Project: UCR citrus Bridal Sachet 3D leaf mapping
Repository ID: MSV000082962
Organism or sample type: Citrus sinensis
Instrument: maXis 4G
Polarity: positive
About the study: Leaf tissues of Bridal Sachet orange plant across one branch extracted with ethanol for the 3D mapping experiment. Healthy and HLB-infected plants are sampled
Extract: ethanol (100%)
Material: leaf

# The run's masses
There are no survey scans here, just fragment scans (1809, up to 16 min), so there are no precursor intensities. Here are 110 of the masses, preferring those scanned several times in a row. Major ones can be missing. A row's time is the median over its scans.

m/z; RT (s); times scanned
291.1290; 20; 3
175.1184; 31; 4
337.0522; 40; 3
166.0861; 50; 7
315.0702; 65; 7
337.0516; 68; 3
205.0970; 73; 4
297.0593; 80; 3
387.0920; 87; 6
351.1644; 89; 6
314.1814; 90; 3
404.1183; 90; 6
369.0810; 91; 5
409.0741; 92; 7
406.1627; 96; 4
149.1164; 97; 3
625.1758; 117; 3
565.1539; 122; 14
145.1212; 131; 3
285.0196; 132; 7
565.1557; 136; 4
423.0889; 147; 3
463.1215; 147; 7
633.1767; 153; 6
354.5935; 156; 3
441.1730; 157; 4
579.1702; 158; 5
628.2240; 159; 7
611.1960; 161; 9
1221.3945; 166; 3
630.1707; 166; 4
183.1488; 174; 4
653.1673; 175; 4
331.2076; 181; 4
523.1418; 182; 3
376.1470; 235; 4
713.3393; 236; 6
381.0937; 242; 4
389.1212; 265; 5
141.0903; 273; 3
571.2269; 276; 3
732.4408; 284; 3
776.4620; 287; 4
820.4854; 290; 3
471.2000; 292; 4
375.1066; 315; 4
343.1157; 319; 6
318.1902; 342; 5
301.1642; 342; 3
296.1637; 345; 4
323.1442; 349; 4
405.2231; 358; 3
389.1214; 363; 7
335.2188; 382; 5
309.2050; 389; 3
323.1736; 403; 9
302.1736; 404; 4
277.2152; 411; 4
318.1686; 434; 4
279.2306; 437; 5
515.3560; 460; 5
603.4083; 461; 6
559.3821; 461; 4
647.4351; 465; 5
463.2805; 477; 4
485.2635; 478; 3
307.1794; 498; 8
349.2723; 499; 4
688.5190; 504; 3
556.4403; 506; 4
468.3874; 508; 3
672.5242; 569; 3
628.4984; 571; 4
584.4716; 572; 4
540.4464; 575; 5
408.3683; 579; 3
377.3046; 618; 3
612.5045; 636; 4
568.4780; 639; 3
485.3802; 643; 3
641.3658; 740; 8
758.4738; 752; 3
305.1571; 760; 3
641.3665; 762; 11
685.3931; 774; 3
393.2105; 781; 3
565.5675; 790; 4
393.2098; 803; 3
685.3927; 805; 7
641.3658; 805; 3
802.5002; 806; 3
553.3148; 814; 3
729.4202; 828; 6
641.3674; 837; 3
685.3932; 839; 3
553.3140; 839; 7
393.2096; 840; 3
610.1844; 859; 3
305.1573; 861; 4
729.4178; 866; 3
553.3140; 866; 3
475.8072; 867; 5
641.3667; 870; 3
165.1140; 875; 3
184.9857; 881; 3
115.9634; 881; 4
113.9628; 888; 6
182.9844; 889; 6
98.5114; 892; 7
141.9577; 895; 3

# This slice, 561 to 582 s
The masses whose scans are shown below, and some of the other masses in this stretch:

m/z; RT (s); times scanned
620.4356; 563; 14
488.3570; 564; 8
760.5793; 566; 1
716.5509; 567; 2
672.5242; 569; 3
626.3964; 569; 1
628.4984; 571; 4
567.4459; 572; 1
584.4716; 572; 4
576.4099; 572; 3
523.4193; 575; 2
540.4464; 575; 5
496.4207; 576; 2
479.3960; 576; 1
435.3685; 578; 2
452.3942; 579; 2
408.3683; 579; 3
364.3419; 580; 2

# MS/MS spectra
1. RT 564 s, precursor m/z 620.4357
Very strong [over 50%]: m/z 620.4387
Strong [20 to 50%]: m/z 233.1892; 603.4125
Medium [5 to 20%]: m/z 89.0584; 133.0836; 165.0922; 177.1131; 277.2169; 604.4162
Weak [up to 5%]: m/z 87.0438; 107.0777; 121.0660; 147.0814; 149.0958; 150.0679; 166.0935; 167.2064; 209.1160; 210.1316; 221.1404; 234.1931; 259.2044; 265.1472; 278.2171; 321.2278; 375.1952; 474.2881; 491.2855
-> Tentatively Igepal CA, CC(C)(C)CC(C)(C)c1ccc(OCCOCCOCCOCCOCCOCCOCCOCCOCCO)cc1 (C32H58O10, [M+NH4]+). Likely class: Benzene and substituted derivatives.
Candidates for C32H58O10 [M+NH4]+, with the chance of each:
  Igepal CA, CC(C)(C)CC(C)(C)c1ccc(OCCOCCOCCOCCOCCOCCOCCOCCOCCO)cc1, p=57%
  CCCCCCCCc1ccc(OCCOCCOCCOCCOCCOCCOCCOCCOCCO)cc1, p=13%
  something else, p=30%
Assigned peaks:
  87.0438 C4H7O2+
  89.0584 C4H9O2+
  147.0814 C10H11O+
  149.0958 C10H13O+
  177.1131 C8H17O4+
  209.1160 C12H17O3+
  210.1316 C8H20NO5+
  233.1892 C16H25O+
  259.2044 C18H27O+
  277.2169 C18H29O2+
  321.2278 C16H33O6+
  491.2855 C24H43O10+ (C8H19N lost)
  603.4125 C32H59O10+ (NH3 lost)
  620.4387 C32H62NO10+ precursor

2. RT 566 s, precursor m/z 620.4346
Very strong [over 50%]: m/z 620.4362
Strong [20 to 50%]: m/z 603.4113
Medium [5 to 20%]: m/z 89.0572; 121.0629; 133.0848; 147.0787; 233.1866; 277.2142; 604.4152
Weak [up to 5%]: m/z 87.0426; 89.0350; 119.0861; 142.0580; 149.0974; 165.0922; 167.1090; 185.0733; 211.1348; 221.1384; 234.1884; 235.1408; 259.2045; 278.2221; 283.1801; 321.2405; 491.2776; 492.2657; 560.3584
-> Ion C32H62NO10+, likely [M+NH4]+ of C32H58O10; structure open. Likely class: Phenol ethers.
Candidates for C32H58O10 [M+NH4]+, with the chance of each:
  CCCCCCCCc1ccc(OCCOCCOCCOCCOCCOCCOCCOCCOCCO)cc1, p=44%
  CC(C)CCCCCc1ccc(OCCOCCOCCOCCOCCOCCOCCOCCOCCO)cc1, p=11%
  something else, p=45%
Assigned peaks:
  87.0426 C4H7O2+
  119.0861 C9H11+
  121.0629 C8H9O+
  133.0848 C6H13O3+
  147.0787 C10H11O+
  221.1384 C10H21O5+
  259.2045 C18H27O+
  277.2142 C18H29O2+
  321.2405 C20H33O3+
  603.4113 C32H59O10+ (NH3 lost)
  620.4362 C32H62NO10+ precursor

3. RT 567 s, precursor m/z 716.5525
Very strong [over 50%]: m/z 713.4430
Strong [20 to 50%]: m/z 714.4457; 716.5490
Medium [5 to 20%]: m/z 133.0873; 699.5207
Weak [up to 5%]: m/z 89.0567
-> Tentative composition C36H78NO12+. This spectrum alone may not be enough to confirm it. Some main peaks are unassigned, so the spectrum may be mixed.

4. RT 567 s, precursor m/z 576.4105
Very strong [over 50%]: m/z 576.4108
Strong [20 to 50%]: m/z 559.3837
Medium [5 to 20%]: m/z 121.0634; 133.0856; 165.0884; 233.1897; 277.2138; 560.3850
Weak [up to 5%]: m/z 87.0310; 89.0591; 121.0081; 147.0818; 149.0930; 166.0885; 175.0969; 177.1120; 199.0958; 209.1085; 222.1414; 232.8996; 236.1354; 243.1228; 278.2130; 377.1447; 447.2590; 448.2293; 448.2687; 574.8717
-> Tentatively Anapoe-X-114, CC(C)(C)CC(C)(C)c1ccc(OCCOCCOCCOCCOCCOCCOCCOCCO)cc1 (C30H54O9, [M+NH4]+).
Candidates for C30H54O9 [M+NH4]+, with the chance of each:
  Anapoe-X-114, CC(C)(C)CC(C)(C)c1ccc(OCCOCCOCCOCCOCCOCCOCCOCCO)cc1, p=55%
  CCCCCCCCc1ccc(OCCOCCOCCOCCOCCOCCOCCOCCO)cc1, p=4%
  something else, p=41%
Assigned peaks:
  89.0591 C4H9O2+
  121.0634 C8H9O+
  133.0856 C6H13O3+
  175.0969 C8H15O4+
  177.1120 C8H17O4+
  199.0958 C10H15O4+
  233.1897 C16H25O+
  243.1228 C12H19O5+
  277.2138 C18H29O2+
  278.2130 C17H28NO2+
  447.2590 C22H39O9+ (C8H19N lost)
  559.3837 C30H55O9+ (NH3 lost)
  576.4108 C30H58NO9+ precursor

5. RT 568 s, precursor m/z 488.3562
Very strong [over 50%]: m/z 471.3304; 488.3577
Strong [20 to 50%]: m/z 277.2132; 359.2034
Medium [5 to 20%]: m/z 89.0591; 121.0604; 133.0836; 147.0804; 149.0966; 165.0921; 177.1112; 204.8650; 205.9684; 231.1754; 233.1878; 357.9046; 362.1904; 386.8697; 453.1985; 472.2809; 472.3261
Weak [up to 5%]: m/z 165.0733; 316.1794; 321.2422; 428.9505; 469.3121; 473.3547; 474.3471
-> [M+NH4]+ of C26H46O7, probably CC(C)(C)CC(C)(C)c1ccc(OCCOCCOCCOCCOCCOCCO)cc1. Likely class: Benzene and substituted derivatives. This scan alone may not settle the call.
Candidates for C26H46O7 [M+NH4]+, with the chance of each:
  CC(C)(C)CC(C)(C)c1ccc(OCCOCCOCCOCCOCCOCCO)cc1, p=73%
  something else, p=27%
Assigned peaks:
  147.0804 C10H11O+
  149.0966 C10H13O+
  231.1754 C16H23O+
  233.1878 C16H25O+ from *CCOc1ccc(C(C)(C)CC(C)(C)C)cc1
  359.2034 C18H31O7+ from *c1ccc(OCCOCCOCCOCCOCCOCCO)cc1
  471.3304 C26H47O7+ (NH3 lost)
  472.3261 C25H46NO7+ (CH4 lost)
  488.3577 C26H50NO7+ precursor

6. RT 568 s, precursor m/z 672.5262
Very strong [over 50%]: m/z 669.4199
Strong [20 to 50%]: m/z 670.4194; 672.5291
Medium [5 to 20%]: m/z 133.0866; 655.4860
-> Tentative composition C34H74NO11+. This spectrum alone may not be enough to confirm it. Some main peaks are unassigned, so the spectrum may be mixed.

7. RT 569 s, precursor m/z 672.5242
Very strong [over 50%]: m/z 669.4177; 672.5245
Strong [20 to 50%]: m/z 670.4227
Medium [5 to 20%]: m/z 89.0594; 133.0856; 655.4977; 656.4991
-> Tentative composition C34H74NO11+. This spectrum alone may not be enough to confirm it. Some main peaks are unassigned, so the spectrum may be mixed.

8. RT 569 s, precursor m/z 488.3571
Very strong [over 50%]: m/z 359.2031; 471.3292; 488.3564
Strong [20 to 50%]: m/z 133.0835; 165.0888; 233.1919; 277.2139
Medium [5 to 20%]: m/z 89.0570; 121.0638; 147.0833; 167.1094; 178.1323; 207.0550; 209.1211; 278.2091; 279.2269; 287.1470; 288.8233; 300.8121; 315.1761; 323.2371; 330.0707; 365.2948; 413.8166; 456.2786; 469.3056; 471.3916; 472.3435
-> [M+NH4]+ of C26H46O7, probably CC(C)(C)CC(C)(C)c1ccc(OCCOCCOCCOCCOCCOCCO)cc1. This scan alone may not settle the call.
Candidates for C26H46O7 [M+NH4]+, with the chance of each:
  CC(C)(C)CC(C)(C)c1ccc(OCCOCCOCCOCCOCCOCCO)cc1, p=73%
  something else, p=27%
Assigned peaks:
  121.0638 C8H9O+
  165.0888 C10H13O2+
  287.1470 C14H23O6+
  315.1761 C16H27O6+ (C10H23NO lost)
  359.2031 C18H31O7+ from *c1ccc(OCCOCCOCCOCCOCCOCCO)cc1
  471.3292 C26H47O7+ (NH3 lost)
  488.3564 C26H50NO7+ precursor

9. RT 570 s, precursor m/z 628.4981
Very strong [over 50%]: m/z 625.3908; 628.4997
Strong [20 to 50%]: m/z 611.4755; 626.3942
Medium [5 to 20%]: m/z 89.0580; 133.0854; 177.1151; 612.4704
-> Ion C32H70NO10+, likely [M+NH4]+ of C32H66O10; structure open. Some main peaks are unassigned, so the spectrum may be mixed.

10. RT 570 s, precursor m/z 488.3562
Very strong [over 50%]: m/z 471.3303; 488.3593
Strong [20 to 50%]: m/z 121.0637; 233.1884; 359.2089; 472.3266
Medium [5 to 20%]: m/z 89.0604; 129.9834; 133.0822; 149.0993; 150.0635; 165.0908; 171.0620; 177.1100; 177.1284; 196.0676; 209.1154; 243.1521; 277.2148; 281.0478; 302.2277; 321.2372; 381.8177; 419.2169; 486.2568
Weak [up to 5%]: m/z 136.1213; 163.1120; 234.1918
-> The ion is C26H50NO7+. This scan alone may not settle the call.
Assigned peaks:
  121.0637 C8H9O+
  163.1120 C11H15O+
  165.0908 C10H13O2+
  177.1284 C12H17O+
  209.1154 C12H17O3+
  233.1884 C16H25O+
  471.3303 C26H47O7+ (NH3 lost)
  472.3266 C25H46NO7+ (CH4 lost)
  488.3593 C26H50NO7+ precursor

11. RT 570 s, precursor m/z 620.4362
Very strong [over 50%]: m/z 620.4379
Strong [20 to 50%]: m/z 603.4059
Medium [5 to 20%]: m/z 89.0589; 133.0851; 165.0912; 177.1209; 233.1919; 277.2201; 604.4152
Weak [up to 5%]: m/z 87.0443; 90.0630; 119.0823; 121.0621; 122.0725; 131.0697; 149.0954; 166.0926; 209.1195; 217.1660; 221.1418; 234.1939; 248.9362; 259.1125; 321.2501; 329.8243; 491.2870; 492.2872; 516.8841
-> Tentatively Igepal CA, CC(C)(C)CC(C)(C)c1ccc(OCCOCCOCCOCCOCCOCCOCCOCCOCCO)cc1 (C32H58O10, [M+NH4]+). Likely class: Benzene and substituted derivatives.
Candidates for C32H58O10 [M+NH4]+, with the chance of each:
  Igepal CA, CC(C)(C)CC(C)(C)c1ccc(OCCOCCOCCOCCOCCOCCOCCOCCOCCO)cc1, p=55%
  CCCCCCCCc1ccc(OCCOCCOCCOCCOCCOCCOCCOCCOCCO)cc1, p=13%
  something else, p=32%
Assigned peaks:
  87.0443 C4H7O2+
  89.0589 C4H9O2+
  131.0697 C6H11O3+
  133.0851 C6H13O3+
  149.0954 C10H13O+
  165.0912 C10H13O2+
  259.1125 C19H15O+
  491.2870 C24H43O10+ (C8H19N lost)
  603.4059 C32H59O10+ (NH3 lost)
  620.4379 C32H62NO10+ precursor

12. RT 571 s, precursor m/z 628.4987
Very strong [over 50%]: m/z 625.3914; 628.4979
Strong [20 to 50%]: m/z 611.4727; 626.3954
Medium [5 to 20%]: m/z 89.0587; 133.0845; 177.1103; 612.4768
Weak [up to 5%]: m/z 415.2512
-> Ion C32H70NO10+, likely [M+NH4]+ of C32H66O10; structure open.

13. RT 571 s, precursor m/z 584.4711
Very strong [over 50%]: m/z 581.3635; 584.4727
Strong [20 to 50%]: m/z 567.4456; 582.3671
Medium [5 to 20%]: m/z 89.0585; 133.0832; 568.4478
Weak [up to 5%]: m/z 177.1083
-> Ion C30H66NO9+, likely [M+NH4]+ of C30H62O9; structure open. Some main peaks are unassigned, so the spectrum may be mixed.

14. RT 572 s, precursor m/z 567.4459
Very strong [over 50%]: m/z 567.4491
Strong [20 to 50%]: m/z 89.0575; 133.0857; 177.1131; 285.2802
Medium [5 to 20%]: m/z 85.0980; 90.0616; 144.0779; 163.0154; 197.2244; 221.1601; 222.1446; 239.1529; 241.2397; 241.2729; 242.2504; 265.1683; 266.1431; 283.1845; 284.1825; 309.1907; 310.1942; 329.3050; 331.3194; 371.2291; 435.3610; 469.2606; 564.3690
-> Comes out with scan 13, and the two masses fit one molecule, C30H62O9, as [M+NH4]+ there and [M+H]+ here. That would make the ion C30H63O9+.

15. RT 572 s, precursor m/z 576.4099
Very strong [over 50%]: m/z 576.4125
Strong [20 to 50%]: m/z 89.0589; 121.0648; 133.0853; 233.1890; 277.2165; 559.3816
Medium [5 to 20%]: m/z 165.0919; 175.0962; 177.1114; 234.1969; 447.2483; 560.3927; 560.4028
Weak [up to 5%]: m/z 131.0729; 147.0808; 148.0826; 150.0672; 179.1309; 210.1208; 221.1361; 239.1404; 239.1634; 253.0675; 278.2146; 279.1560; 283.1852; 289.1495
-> Tentatively Anapoe-X-114, CC(C)(C)CC(C)(C)c1ccc(OCCOCCOCCOCCOCCOCCOCCOCCO)cc1 (C30H54O9, [M+NH4]+).
Candidates for C30H54O9 [M+NH4]+, with the chance of each:
  Anapoe-X-114, CC(C)(C)CC(C)(C)c1ccc(OCCOCCOCCOCCOCCOCCOCCOCCO)cc1, p=54%
  CCCCCCCCc1ccc(OCCOCCOCCOCCOCCOCCOCCOCCO)cc1, p=4%
  something else, p=42%
Assigned peaks:
  89.0589 C4H9O2+
  121.0648 C8H9O+
  133.0853 C6H13O3+
  147.0808 C10H11O+
  165.0919 C10H13O2+
  175.0962 C8H15O4+
  177.1114 C8H17O4+
  221.1361 C10H21O5+
  233.1890 C16H25O+
  239.1404 C17H19O+
  239.1634 C14H23O3+
  253.0675 C12H13O6+
  277.2165 C18H29O2+
  279.1560 C16H23O4+
  559.3816 C30H55O9+ (NH3 lost)
  576.4125 C30H58NO9+ precursor

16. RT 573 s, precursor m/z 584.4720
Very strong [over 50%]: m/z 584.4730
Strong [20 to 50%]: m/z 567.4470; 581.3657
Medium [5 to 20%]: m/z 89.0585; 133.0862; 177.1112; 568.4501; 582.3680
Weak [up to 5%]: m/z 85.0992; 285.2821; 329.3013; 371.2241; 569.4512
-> Ion C30H66NO9+, likely [M+NH4]+ of C30H62O9; structure open.
Candidates for C30H62O9 [M+NH4]+, with the chance of each:
  CCCCCCCCCCCCCCOCCOCCOCCOCCOCCOCCOCCOCCO, p=49%
  something else, p=51%
Assigned peaks:
  89.0585 C4H9O2+
  133.0862 C6H13O3+
  177.1112 C8H17O4+
  371.2241 C16H35O9+
  567.4470 C30H63O9+ (NH3 lost)
  584.4730 C30H66NO9+ precursor

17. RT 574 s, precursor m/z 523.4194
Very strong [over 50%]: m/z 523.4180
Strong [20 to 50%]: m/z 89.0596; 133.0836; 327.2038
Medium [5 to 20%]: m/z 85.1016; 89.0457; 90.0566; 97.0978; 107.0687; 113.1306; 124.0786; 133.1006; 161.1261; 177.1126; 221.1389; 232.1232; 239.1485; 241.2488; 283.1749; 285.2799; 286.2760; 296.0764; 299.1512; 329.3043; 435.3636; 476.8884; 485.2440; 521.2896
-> Tentative composition C28H59O8+.

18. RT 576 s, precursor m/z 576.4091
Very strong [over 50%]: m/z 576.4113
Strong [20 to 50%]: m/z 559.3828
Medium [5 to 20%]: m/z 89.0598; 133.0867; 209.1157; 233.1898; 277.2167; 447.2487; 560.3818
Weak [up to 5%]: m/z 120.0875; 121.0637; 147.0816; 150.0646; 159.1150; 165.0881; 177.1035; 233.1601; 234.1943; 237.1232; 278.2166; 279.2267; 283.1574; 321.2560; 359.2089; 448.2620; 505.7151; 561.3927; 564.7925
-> The ion is C30H58NO9+. Likely class: Benzene and substituted derivatives.
Assigned peaks:
  89.0598 C4H9O2+
  121.0637 C8H9O+
  133.0867 C6H13O3+
  159.1150 C12H15+
  209.1157 C12H17O3+
  233.1898 C16H25O+
  277.2167 C18H29O2+
  559.3828 C30H55O9+ (NH3 lost)
  560.3818 C29H54NO9+ (CH4 lost)
  576.4113 C30H58NO9+ precursor

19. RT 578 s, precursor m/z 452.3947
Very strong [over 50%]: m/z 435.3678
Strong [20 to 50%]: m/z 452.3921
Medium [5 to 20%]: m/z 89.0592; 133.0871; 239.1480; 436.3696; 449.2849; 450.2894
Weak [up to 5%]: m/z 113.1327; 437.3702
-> Tentatively CCCCCCCCCCCCCCOCCOCCOCCOCCOCCO or a related isomer (C24H50O6, [M+NH4]+). Likely class: Organooxygen compounds.
Assigned peaks:
  113.1327 C8H17+
  239.1480 C10H23O6+
  435.3678 C24H51O6+ (NH3 lost)
  452.3921 C24H54NO6+ precursor

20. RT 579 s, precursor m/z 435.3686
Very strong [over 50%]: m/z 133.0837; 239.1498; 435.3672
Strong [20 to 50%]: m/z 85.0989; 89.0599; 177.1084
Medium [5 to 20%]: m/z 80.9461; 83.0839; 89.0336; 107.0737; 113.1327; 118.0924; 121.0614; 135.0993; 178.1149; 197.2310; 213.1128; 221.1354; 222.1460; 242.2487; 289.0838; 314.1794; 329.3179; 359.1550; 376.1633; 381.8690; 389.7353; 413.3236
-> Appears at about the same time as scan 19, and together they fit one molecule, C24H50O6, as [M+NH4]+ there and [M+H]+ here. That would make the ion C24H51O6+.

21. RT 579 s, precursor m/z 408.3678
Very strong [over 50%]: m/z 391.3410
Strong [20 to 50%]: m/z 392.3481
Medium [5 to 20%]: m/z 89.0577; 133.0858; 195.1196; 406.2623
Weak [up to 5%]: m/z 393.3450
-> Ion C22H50NO5+, likely [M+NH4]+ of C22H46O5; structure open. This scan alone may not settle the call.
Candidates for C22H46O5 [M+NH4]+, with the chance of each:
  2-[2-[2-(2-tetradecoxyethoxy)ethoxy]ethoxy]ethanol, CCCCCCCCCCCCCCOCCOCCOCCOCCO, p=39%
  something else, p=61%
Assigned peaks:
  391.3410 C22H47O5+ (NH3 lost)

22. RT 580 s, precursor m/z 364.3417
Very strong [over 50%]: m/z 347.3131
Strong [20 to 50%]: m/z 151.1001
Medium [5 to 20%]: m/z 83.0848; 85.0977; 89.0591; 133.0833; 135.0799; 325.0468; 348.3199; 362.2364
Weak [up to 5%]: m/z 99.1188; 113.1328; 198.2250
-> Tentatively 2-[2-(2-tetradecoxyethoxy)ethoxy]ethanol, CCCCCCCCCCCCCCOCCOCCOCCO or a related isomer (C20H42O4, [M+NH4]+). Likely class: Organooxygen compounds.
Assigned peaks:
  83.0848 C6H11+
  113.1328 C8H17+
  347.3131 C20H43O4+ (NH3 lost)

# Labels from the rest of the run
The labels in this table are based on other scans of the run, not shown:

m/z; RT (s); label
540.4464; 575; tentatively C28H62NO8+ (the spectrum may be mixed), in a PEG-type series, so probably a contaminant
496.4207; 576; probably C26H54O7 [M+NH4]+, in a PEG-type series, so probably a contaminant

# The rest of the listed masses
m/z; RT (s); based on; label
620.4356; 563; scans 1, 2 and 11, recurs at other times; tentatively Igepal CA, C32H58O10 [M+NH4]+, usually a lab contaminant (perhaps background, or a peak's tail)
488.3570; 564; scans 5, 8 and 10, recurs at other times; likely CC(C)(C)CC(C)(C)c1ccc(OCCOCCOCCOCCOCCOCCO)cc1, C26H46O7 [M+NH4]+, usually a lab contaminant (perhaps background, or a peak's tail)
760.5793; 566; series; likely a PEG-type polymer or detergent, one of a series 44.026 Da apart in neutral mass
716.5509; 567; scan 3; tentatively C36H78NO12+ (the spectrum may be mixed), in a PEG-type series, so probably a contaminant
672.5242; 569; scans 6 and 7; tentatively C34H74NO11+ (the spectrum may be mixed), in a PEG-type series, so probably a contaminant
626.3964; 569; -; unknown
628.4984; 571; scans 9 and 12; probably C32H66O10 [M+NH4]+ (the spectrum may be mixed), in a PEG-type series, so probably a contaminant
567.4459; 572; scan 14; probably C30H62O9 [M+H]+
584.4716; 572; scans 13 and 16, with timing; probably [M+NH4]+ of the molecule that gives 567.4459 (C30H62O9)
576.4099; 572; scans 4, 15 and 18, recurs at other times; tentatively Anapoe-X-114, C30H54O9 [M+NH4]+, usually a lab contaminant (perhaps background, or a peak's tail)
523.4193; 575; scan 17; tentatively C28H59O8+
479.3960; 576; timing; probably [M+H]+ of the molecule that gives 496.4207 (C26H54O7), in a PEG-type series, so probably a contaminant
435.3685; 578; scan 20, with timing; probably [M+H]+ of the molecule that gives 452.3942 (tentatively CCCCCCCCCCCCCCOCCOCCOCCOCCOCCO or an isomer), usually a lab contaminant
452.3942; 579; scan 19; tentatively CCCCCCCCCCCCCCOCCOCCOCCOCCOCCO or an isomer, C24H50O6 [M+NH4]+, usually a lab contaminant
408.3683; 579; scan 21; probably C22H46O5 [M+NH4]+, in a PEG-type series, so probably a contaminant
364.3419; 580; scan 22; tentatively 2-[2-(2-tetradecoxyethoxy)ethoxy]ethanol or an isomer, C20H42O4 [M+NH4]+, usually a lab contaminant

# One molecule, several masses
- At 572 s, 2 masses probably come from one molecule, C30H62O9: 567.4459 [M+H]+ and 584.4716 [M+NH4]+.
- At 576 s, 2 masses probably come from one molecule, C26H54O7, in a PEG-type series, so probably a contaminant: 496.4207 [M+NH4]+ and 479.3960 [M+H]+.
- At 579 s, 2 masses probably come from one molecule, tentatively CCCCCCCCCCCCCCOCCOCCOCCOCCOCCO or an isomer (C24H50O6), usually a lab contaminant: 452.3942 [M+NH4]+ and 435.3685 [M+H]+.